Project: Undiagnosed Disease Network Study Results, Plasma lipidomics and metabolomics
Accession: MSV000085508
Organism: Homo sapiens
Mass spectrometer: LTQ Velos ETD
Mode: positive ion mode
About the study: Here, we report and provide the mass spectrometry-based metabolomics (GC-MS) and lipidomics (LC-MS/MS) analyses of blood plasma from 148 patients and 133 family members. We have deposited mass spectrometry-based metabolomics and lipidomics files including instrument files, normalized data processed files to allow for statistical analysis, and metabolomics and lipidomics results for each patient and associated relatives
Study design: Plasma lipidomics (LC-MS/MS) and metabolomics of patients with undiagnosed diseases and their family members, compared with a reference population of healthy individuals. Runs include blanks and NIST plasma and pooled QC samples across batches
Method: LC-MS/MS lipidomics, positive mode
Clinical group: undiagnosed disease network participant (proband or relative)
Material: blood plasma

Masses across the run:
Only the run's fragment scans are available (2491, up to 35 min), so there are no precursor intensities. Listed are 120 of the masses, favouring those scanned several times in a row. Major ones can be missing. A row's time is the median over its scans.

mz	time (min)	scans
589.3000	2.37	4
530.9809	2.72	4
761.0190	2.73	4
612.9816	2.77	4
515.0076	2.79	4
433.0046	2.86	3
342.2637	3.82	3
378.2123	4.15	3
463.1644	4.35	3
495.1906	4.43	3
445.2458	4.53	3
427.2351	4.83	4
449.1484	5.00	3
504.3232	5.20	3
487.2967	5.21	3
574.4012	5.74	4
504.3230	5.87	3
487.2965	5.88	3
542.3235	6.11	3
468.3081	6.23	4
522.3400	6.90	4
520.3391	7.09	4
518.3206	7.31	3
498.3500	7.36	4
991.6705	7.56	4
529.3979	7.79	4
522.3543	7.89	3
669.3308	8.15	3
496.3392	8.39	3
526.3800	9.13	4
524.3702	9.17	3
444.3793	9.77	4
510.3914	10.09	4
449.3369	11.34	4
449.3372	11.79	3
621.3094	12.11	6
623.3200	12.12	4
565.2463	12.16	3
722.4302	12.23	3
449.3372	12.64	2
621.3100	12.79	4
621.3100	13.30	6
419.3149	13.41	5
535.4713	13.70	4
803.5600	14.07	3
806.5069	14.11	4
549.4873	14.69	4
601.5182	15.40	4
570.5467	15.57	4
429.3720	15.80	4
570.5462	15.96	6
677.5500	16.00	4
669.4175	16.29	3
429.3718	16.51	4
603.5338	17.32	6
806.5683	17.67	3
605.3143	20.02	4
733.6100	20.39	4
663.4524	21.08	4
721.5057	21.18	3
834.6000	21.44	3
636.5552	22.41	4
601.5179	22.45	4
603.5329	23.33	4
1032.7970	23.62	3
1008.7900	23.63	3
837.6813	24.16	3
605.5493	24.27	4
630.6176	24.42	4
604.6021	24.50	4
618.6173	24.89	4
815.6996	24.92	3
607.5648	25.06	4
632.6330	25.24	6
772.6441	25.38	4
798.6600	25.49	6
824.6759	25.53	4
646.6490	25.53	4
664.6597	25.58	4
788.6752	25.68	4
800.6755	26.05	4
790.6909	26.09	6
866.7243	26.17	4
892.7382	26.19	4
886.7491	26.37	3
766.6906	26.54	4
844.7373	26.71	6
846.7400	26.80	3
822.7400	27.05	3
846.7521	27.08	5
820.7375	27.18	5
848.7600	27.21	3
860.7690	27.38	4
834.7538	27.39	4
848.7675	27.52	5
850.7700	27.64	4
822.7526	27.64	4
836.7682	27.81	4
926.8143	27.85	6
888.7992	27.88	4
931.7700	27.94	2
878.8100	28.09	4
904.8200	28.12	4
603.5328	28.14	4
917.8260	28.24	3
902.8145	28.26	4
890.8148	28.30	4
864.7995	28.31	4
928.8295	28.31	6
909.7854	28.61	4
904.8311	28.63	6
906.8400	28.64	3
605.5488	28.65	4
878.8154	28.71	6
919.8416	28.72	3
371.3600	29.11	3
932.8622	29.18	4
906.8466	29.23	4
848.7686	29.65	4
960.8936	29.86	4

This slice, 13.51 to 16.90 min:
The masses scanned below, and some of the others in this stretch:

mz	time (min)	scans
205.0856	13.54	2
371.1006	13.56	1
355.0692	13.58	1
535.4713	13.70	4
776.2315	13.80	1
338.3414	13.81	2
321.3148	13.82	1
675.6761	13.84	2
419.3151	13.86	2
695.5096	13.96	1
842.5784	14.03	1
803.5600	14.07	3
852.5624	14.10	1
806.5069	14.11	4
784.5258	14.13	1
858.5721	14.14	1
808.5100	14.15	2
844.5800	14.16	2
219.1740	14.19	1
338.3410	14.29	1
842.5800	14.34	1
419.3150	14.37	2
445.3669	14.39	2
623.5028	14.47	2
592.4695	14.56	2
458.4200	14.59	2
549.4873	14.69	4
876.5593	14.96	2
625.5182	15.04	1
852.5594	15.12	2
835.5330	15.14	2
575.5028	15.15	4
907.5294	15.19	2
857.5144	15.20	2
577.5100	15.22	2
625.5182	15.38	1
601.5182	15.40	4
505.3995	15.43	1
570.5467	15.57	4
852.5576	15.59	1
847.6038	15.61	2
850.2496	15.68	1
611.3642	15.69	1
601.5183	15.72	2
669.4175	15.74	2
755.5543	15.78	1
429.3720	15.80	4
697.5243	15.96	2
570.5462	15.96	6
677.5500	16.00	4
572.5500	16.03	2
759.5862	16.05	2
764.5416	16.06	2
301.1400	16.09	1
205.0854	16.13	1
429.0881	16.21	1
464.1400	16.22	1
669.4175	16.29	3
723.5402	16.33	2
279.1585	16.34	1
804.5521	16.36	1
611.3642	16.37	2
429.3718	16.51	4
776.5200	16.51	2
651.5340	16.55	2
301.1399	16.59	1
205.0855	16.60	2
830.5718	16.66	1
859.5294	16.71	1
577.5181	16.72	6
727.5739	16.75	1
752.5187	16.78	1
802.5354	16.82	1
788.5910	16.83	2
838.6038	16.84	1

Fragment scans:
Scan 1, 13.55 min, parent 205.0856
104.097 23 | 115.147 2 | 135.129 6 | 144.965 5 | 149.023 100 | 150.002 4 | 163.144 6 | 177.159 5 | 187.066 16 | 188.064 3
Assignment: Best ion formula, uncertain: C12H13O3+.
Peaks:
- 149.023 C8H5O3+

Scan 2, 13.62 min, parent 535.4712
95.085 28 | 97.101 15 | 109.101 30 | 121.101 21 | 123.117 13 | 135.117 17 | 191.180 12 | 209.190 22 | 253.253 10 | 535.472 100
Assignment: Ion formula C34H63O4+; adduct and structure open. Likely class: Glycerolipids.
Peaks:
- 535.472 C34H63O4+ (precursor)
- 253.253 C17H33O+
- 209.190 C14H25O+
- 191.180 C14H23+
- 135.117 C10H15+
- 123.117 C9H15+
- 121.101 C9H13+
- 109.101 C8H13+
- 97.101 C7H13+
- 95.085 C7H11+

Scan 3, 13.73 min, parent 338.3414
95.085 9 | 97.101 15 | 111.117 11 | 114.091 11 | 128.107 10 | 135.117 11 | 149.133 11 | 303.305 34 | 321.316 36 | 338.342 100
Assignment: Lipid FA 22:1 amide (C22H43NO, [M+H]+), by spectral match.
Peaks:
- 338.342 C22H44NO+ (precursor)
- 321.316 C22H41O+
- 303.305 C22H39+
- 149.133 C11H17+
- 135.117 C10H15+
- 128.107 C7H14NO+
- 114.091 C6H12NO+
- 111.117 C8H15+
- 97.101 C7H13+

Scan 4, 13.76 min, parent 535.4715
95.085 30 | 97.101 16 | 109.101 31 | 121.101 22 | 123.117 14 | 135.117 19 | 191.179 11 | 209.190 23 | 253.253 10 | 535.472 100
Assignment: Ion formula C34H63O4+; adduct and structure open.
Peaks:
- 535.472 C34H63O4+ (precursor)
- 253.253 C17H33O+
- 209.190 C14H25O+
- 191.179 C14H23+
- 135.117 C10H15+
- 123.117 C9H15+
- 121.101 C9H13+
- 109.101 C8H13+
- 97.101 C7H13+
- 95.085 C7H11+

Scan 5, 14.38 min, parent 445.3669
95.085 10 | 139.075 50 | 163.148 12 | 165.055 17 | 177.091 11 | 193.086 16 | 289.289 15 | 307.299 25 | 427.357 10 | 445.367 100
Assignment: Ion formula C29H49O3+; adduct and structure open.
Peaks:
- 445.367 C29H49O3+ (precursor)
- 427.357 C29H47O2+
- 307.299 C21H39O+
- 289.289 C21H37+
- 193.086 C11H13O3+
- 177.091 C11H13O2+
- 165.055 C9H9O3+
- 163.148 C12H19+
- 139.075 C8H11O2+
- 95.085 C7H11+

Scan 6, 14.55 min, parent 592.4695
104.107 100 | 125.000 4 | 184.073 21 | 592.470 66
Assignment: Lipid LPC O-24:1 (C32H66NO6P, [M+H]+); chains and positions are not fixed.
Peaks:
- 592.470 C32H67NO6P+ (precursor)
- 184.073 C5H15NO4P+
- 104.107 C5H14NO+

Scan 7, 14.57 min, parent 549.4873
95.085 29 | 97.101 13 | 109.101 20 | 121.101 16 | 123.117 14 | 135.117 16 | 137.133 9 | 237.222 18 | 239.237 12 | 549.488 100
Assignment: Ion C35H65O4+, likely [M+H-H2O]+ of C35H66O5; structure open.
Peaks:
- 549.488 C35H65O4+ (precursor)
- 239.237 C16H31O+
- 237.222 C16H29O+
- 137.133 C10H17+
- 135.117 C10H15+
- 123.117 C9H15+
- 121.101 C9H13+
- 109.101 C8H13+
- 97.101 C7H13+
- 95.085 C7H11+

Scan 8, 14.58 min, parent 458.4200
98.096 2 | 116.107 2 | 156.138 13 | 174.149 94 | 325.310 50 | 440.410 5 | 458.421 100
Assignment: Ion C27H56NO4+, likely [M+H]+ of C27H55NO4; structure open.
Chance of each structure for C27H55NO4 [M+H]+:
- CCCCCCCCCCCCCCCCCC(=O)OC(C)CN(CC(C)O)CC(C)O (in silico), p=0.10
- something else, p=0.90
Peaks:
- 458.421 C27H56NO4+ (precursor)
- 440.410 C27H54NO3+
- 325.310 C21H41O2+
- 174.149 C9H20NO2+
- 156.138 C9H18NO+

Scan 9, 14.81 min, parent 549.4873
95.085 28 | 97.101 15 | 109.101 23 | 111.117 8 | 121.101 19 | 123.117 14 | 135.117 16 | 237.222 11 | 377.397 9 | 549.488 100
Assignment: Ion C35H65O4+, likely [M+H-H2O]+ of C35H66O5; structure open. Likely class: Glycerolipids.
Peaks:
- 549.488 C35H65O4+ (precursor)
- 237.222 C16H29O+
- 135.117 C10H15+
- 123.117 C9H15+
- 121.101 C9H13+
- 111.117 C8H15+
- 109.101 C8H13+
- 97.101 C7H13+
- 95.085 C7H11+

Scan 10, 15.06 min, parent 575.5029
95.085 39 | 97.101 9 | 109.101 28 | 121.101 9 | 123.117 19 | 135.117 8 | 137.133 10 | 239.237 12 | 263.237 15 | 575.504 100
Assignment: Ion formula C37H67O4+; adduct and structure open.
Peaks:
- 575.504 C37H67O4+ (precursor)
- 263.237 C18H31O+
- 239.237 C16H31O+
- 137.133 C10H17+
- 135.117 C10H15+
- 123.117 C9H15+
- 121.101 C9H13+
- 109.101 C8H13+
- 97.101 C7H13+
- 95.085 C7H11+

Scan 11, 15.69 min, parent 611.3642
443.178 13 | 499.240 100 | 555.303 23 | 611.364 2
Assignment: Best ion formula, uncertain: C40H52O3P+.
Chance of each structure for C40H51O3P [M+H]+:
- CC(C)(C)c1ccc(OP(Oc2ccc(-c3ccccc3)cc2)Oc2ccc(C(C)(C)C)cc2C(C)(C)C)c(C(C)(C)C)c1 (in silico), p=0.10
- something else, p=0.90
Peaks:
- 611.364 C40H52O3P+ (precursor)
- 555.303 C36H44O3P+
- 499.240 C32H36O3P+
- 443.178 C28H28O3P+

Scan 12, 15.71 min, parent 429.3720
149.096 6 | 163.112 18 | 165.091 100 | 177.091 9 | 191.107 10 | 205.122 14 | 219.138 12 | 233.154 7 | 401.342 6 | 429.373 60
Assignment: Ion formula C29H49O2+; adduct and structure open.
Peaks:
- 429.373 C29H49O2+ (precursor)
- 401.342 C27H45O2+
- 233.154 C15H21O2+
- 219.138 C14H19O2+
- 205.122 C13H17O2+
- 191.107 C12H15O2+
- 177.091 C11H13O2+
- 165.091 C10H13O2+
- 163.112 C11H15O+
- 149.096 C10H13O+

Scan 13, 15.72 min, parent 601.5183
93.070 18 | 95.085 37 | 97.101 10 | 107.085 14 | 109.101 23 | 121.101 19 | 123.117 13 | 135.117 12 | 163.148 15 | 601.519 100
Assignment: Ion C39H69O4+, likely [M+H-H2O]+ of C39H70O5; structure open.
Peaks:
- 601.519 C39H69O4+ (precursor)
- 163.148 C12H19+
- 135.117 C10H15+
- 123.117 C9H15+
- 121.101 C9H13+
- 109.101 C8H13+
- 107.085 C8H11+
- 97.101 C7H13+
- 95.085 C7H11+
- 93.070 C7H9+

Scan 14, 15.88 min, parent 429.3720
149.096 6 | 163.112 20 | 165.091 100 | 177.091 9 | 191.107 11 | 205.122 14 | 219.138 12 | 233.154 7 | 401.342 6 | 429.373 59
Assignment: Ion formula C29H49O2+; adduct and structure open.
Peaks:
- 429.373 C29H49O2+ (precursor)
- 401.342 C27H45O2+
- 233.154 C15H21O2+
- 219.138 C14H19O2+
- 205.122 C13H17O2+
- 191.107 C12H15O2+
- 177.091 C11H13O2+
- 165.091 C10H13O2+
- 163.112 C11H15O+
- 149.096 C10H13O+

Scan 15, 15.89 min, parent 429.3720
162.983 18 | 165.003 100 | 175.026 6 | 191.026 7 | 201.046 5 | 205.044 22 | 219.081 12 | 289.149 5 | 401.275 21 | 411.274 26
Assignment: Ion formula C29H49O2+; adduct and structure open. A better scan would help confirm this. Some main peaks are unassigned, so the spectrum may be mixed.

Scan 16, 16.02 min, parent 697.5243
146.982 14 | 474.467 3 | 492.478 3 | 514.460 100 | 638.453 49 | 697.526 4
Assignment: Lipid SM 32:1;O2 (C37H75N2O6P, [M+Na]+); chains and positions are not fixed.
Peaks:
- 697.526 C37H75N2NaO6P+ (precursor)
- 638.453 C34H66NNaO6P+
- 146.982 C2H5NaO4P+

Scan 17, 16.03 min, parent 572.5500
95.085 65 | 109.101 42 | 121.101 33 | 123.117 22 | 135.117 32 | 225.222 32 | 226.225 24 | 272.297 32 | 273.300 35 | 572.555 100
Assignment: Fragments with one fitting formula: 135.117 C10H15+, 123.117 C9H15+, 121.101 C9H13+, 109.101 C8H13+, 95.085 C7H11+.

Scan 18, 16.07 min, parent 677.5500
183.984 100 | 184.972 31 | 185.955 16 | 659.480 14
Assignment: Likely inorganic or metal-containing ion.

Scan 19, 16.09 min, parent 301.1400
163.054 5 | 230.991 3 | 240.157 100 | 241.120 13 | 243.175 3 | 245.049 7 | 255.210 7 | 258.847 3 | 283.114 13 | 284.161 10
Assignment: Ion formula C16H22NaO4+; adduct and structure open. This ion alone may not settle the call.

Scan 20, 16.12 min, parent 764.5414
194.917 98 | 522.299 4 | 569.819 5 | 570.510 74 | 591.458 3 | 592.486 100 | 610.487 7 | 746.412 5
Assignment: Best ion formula, uncertain: C40H79NO10P+. A better scan would help confirm this.

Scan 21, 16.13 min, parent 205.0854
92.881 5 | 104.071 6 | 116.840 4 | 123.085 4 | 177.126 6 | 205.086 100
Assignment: Best ion formula, uncertain: C12H13O3+. A better scan would help confirm this.

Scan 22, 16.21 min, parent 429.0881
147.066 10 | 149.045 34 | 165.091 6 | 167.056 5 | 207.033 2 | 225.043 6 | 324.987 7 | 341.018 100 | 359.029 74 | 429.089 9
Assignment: Likely siloxane background ion.

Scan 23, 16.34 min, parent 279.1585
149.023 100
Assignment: Ion C16H23O4+, likely [M+H]+ of C16H22O4; structure open.
Chance of each structure for C16H22O4 [M+H]+:
- Dibutyl phthalate, CCCCOC(=O)c1ccccc1C(=O)OCCCC, p=0.27
- Diisobutyl phthalate, CC(C)COC(=O)c1ccccc1C(=O)OCC(C)C, p=0.07
- Octyl hydrogen phthalate, CCCCCCCCOC(=O)c1ccccc1C(=O)O, p=0.06
- something else, p=0.60
Peaks:
- 149.023 C8H5O3+

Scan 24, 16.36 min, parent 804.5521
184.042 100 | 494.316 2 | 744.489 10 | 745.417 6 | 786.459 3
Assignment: Best ion formula, uncertain: C46H79NO8P+. Some main peaks are unassigned, so the spectrum may be mixed.

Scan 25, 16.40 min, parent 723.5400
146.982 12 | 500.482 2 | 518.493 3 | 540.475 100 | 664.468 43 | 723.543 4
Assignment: A weak lead: SM 34:2;O2, C39H77N2O6P, [M+Na]+.
Peaks:
- 723.543 C39H77N2NaO6P+ (precursor)
- 664.468 C36H68NNaO6P+
- 540.475 C34H63NNaO2+
- 146.982 C2H5NaO4P+

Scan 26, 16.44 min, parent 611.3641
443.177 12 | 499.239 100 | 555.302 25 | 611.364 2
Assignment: Best ion formula, uncertain: C40H52O3P+.
Chance of each structure for C40H51O3P [M+H]+:
- CC(C)(C)c1ccc(OP(Oc2ccc(-c3ccccc3)cc2)Oc2ccc(C(C)(C)C)cc2C(C)(C)C)c(C(C)(C)C)c1 (in silico), p=0.10
- something else, p=0.90
Peaks:
- 611.364 C40H52O3P+ (precursor)
- 555.302 C36H44O3P+
- 499.239 C32H36O3P+
- 443.177 C28H28O3P+

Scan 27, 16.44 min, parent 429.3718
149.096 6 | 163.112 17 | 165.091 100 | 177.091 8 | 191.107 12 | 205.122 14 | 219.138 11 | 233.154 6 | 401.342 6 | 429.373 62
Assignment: Ion formula C29H49O2+; adduct and structure open. Likely class: Prenol lipids.
Peaks:
- 429.373 C29H49O2+ (precursor)
- 401.342 C27H45O2+
- 233.154 C15H21O2+
- 219.138 C14H19O2+
- 205.122 C13H17O2+
- 191.107 C12H15O2+
- 177.091 C11H13O2+
- 165.091 C10H13O2+
- 163.112 C11H15O+
- 149.096 C10H13O+

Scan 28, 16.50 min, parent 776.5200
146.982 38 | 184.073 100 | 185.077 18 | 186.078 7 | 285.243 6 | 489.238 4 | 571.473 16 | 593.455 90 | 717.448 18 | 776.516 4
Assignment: Ion formula C42H76NNaO8P+; adduct and structure open. Likely class: Glycerophospholipids.
Peaks:
- 776.516 C42H76NNaO8P+ (precursor)
- 717.448 C39H67NaO8P+
- 571.473 C37H63O4+
- 489.238 C25H39NaO6P+
- 285.243 C17H33O3+
- 146.982 C2H5NaO4P+

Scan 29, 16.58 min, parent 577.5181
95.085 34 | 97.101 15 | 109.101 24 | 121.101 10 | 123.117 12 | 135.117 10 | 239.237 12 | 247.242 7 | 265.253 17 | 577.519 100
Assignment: Ion formula C37H69O4+; adduct and structure open. Likely class: Glycerolipids.
Peaks:
- 577.519 C37H69O4+ (precursor)
- 265.253 C18H33O+
- 247.242 C18H31+
- 239.237 C16H31O+
- 135.117 C10H15+
- 123.117 C9H15+
- 121.101 C9H13+
- 109.101 C8H13+
- 97.101 C7H13+
- 95.085 C7H11+

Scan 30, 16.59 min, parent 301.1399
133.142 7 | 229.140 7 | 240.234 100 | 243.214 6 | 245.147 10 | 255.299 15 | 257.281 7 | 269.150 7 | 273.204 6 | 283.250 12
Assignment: Ion formula C16H22NaO4+; adduct and structure open. This ion alone may not settle the call.

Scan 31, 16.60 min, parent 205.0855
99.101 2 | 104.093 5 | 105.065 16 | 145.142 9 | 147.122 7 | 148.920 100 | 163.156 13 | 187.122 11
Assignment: Best ion formula, uncertain: C12H13O3+. A better scan would help confirm this. Some main peaks are unassigned, so the spectrum may be mixed.

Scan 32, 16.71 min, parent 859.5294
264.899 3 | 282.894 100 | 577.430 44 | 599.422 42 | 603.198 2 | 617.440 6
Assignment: Best ion formula, uncertain: C43H81NaO13P+. A better scan would help confirm this. Some main peaks are unassigned, so the spectrum may be mixed.

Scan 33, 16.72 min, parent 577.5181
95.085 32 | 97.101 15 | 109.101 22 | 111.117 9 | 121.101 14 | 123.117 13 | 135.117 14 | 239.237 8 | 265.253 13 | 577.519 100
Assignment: Ion formula C37H69O4+; adduct and structure open.
Peaks:
- 577.519 C37H69O4+ (precursor)
- 265.253 C18H33O+
- 239.237 C16H31O+
- 135.117 C10H15+
- 123.117 C9H15+
- 121.101 C9H13+
- 111.117 C8H15+
- 109.101 C8H13+
- 97.101 C7H13+
- 95.085 C7H11+

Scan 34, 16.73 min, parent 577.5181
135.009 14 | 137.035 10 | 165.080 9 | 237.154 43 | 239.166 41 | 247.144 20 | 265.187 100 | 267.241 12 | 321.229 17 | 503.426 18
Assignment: Ion formula C37H69O4+; adduct and structure open. A better scan would help confirm this. Some main peaks are unassigned, so the spectrum may be mixed.

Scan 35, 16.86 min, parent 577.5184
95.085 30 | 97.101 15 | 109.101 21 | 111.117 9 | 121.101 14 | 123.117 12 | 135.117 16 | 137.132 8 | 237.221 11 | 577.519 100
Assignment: Ion formula C37H69O4+; adduct and structure open.
Peaks:
- 577.519 C37H69O4+ (precursor)
- 237.221 C16H29O+
- 137.132 C10H17+
- 135.117 C10H15+
- 123.117 C9H15+
- 121.101 C9H13+
- 111.117 C8H15+
- 109.101 C8H13+
- 97.101 C7H13+
- 95.085 C7H11+

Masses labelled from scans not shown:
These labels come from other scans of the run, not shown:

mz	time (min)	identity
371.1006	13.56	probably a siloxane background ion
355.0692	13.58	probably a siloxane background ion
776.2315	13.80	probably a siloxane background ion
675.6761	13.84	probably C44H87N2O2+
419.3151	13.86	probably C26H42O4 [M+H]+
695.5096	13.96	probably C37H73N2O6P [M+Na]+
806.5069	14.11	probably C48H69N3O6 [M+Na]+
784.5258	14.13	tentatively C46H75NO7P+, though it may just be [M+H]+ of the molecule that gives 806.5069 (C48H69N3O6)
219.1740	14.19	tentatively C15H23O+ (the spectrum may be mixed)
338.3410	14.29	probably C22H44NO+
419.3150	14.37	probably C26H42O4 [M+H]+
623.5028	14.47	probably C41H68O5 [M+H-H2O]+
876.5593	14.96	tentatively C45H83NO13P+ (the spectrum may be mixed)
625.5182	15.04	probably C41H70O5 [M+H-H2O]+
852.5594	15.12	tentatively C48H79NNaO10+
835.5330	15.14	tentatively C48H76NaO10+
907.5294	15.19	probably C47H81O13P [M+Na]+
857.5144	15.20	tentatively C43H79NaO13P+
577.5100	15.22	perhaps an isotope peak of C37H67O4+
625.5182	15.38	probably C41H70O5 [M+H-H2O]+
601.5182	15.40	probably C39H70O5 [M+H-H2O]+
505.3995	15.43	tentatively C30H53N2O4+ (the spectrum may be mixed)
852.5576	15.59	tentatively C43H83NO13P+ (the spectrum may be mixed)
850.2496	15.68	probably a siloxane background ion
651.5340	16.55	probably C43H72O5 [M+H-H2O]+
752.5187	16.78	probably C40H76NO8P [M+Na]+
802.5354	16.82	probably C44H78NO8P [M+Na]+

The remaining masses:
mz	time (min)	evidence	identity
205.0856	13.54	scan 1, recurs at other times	tentatively C12H13O3+ (perhaps background, or a peak's tail)
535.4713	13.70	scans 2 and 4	C34H63O4+
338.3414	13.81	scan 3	putatively FA 22:1 amide, C22H43NO [M+H]+, usually a lab contaminant
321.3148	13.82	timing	probably [M+H-NH3]+ of the molecule that gives 338.3414 (putatively FA 22:1 amide), usually a lab contaminant
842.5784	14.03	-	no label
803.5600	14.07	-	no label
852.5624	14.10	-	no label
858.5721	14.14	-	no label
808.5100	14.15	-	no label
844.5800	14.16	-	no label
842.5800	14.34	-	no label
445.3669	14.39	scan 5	C29H49O3+
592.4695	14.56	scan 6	LPC O-24:1, C32H66NO6P [M+H]+
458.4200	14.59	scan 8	probably C27H55NO4 [M+H]+
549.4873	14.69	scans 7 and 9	probably C35H66O5 [M+H-H2O]+
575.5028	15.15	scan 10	C37H67O4+
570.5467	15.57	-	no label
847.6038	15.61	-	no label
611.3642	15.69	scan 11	tentatively C40H52O3P+
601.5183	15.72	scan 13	probably C39H70O5 [M+H-H2O]+
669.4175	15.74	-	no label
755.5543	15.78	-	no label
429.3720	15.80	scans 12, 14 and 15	C29H49O2+
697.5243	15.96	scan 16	SM 32:1;O2, C37H75N2O6P [M+Na]+
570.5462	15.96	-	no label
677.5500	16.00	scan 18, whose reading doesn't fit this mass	no label
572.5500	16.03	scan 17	no label
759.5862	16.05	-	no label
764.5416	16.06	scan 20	tentatively C40H79NO10P+
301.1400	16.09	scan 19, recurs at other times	probably C16H22NaO4+ (perhaps background, or a peak's tail)
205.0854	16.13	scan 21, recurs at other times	tentatively C12H13O3+ (perhaps background, or a peak's tail)
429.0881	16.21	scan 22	probably a siloxane background ion
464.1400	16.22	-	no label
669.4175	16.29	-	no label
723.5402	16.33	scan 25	tentatively SM 34:2;O2, C39H77N2O6P [M+Na]+
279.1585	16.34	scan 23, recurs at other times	probably C16H22O4 [M+H]+ (perhaps background, or a peak's tail)
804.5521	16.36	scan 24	tentatively C46H79NO8P+ (the spectrum may be mixed)
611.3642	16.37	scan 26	tentatively C40H52O3P+
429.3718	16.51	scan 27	C29H49O2+
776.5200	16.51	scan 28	C42H76NNaO8P+
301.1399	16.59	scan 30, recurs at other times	probably C16H22NaO4+ (perhaps background, or a peak's tail)
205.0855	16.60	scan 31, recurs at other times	tentatively C12H13O3+ (the spectrum may be mixed) (perhaps background, or a peak's tail)
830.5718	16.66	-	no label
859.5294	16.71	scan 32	tentatively C43H81NaO13P+ (the spectrum may be mixed)
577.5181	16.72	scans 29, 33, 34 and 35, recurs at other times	C37H69O4+ (perhaps background, or a peak's tail)
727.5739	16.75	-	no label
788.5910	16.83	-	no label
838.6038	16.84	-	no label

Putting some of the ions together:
- At 13.81 min, 2 masses probably come from one molecule, putatively FA 22:1 amide (C22H43NO), usually a lab contaminant: 338.3414 [M+H]+ and 321.3148 [M+H-NH3]+.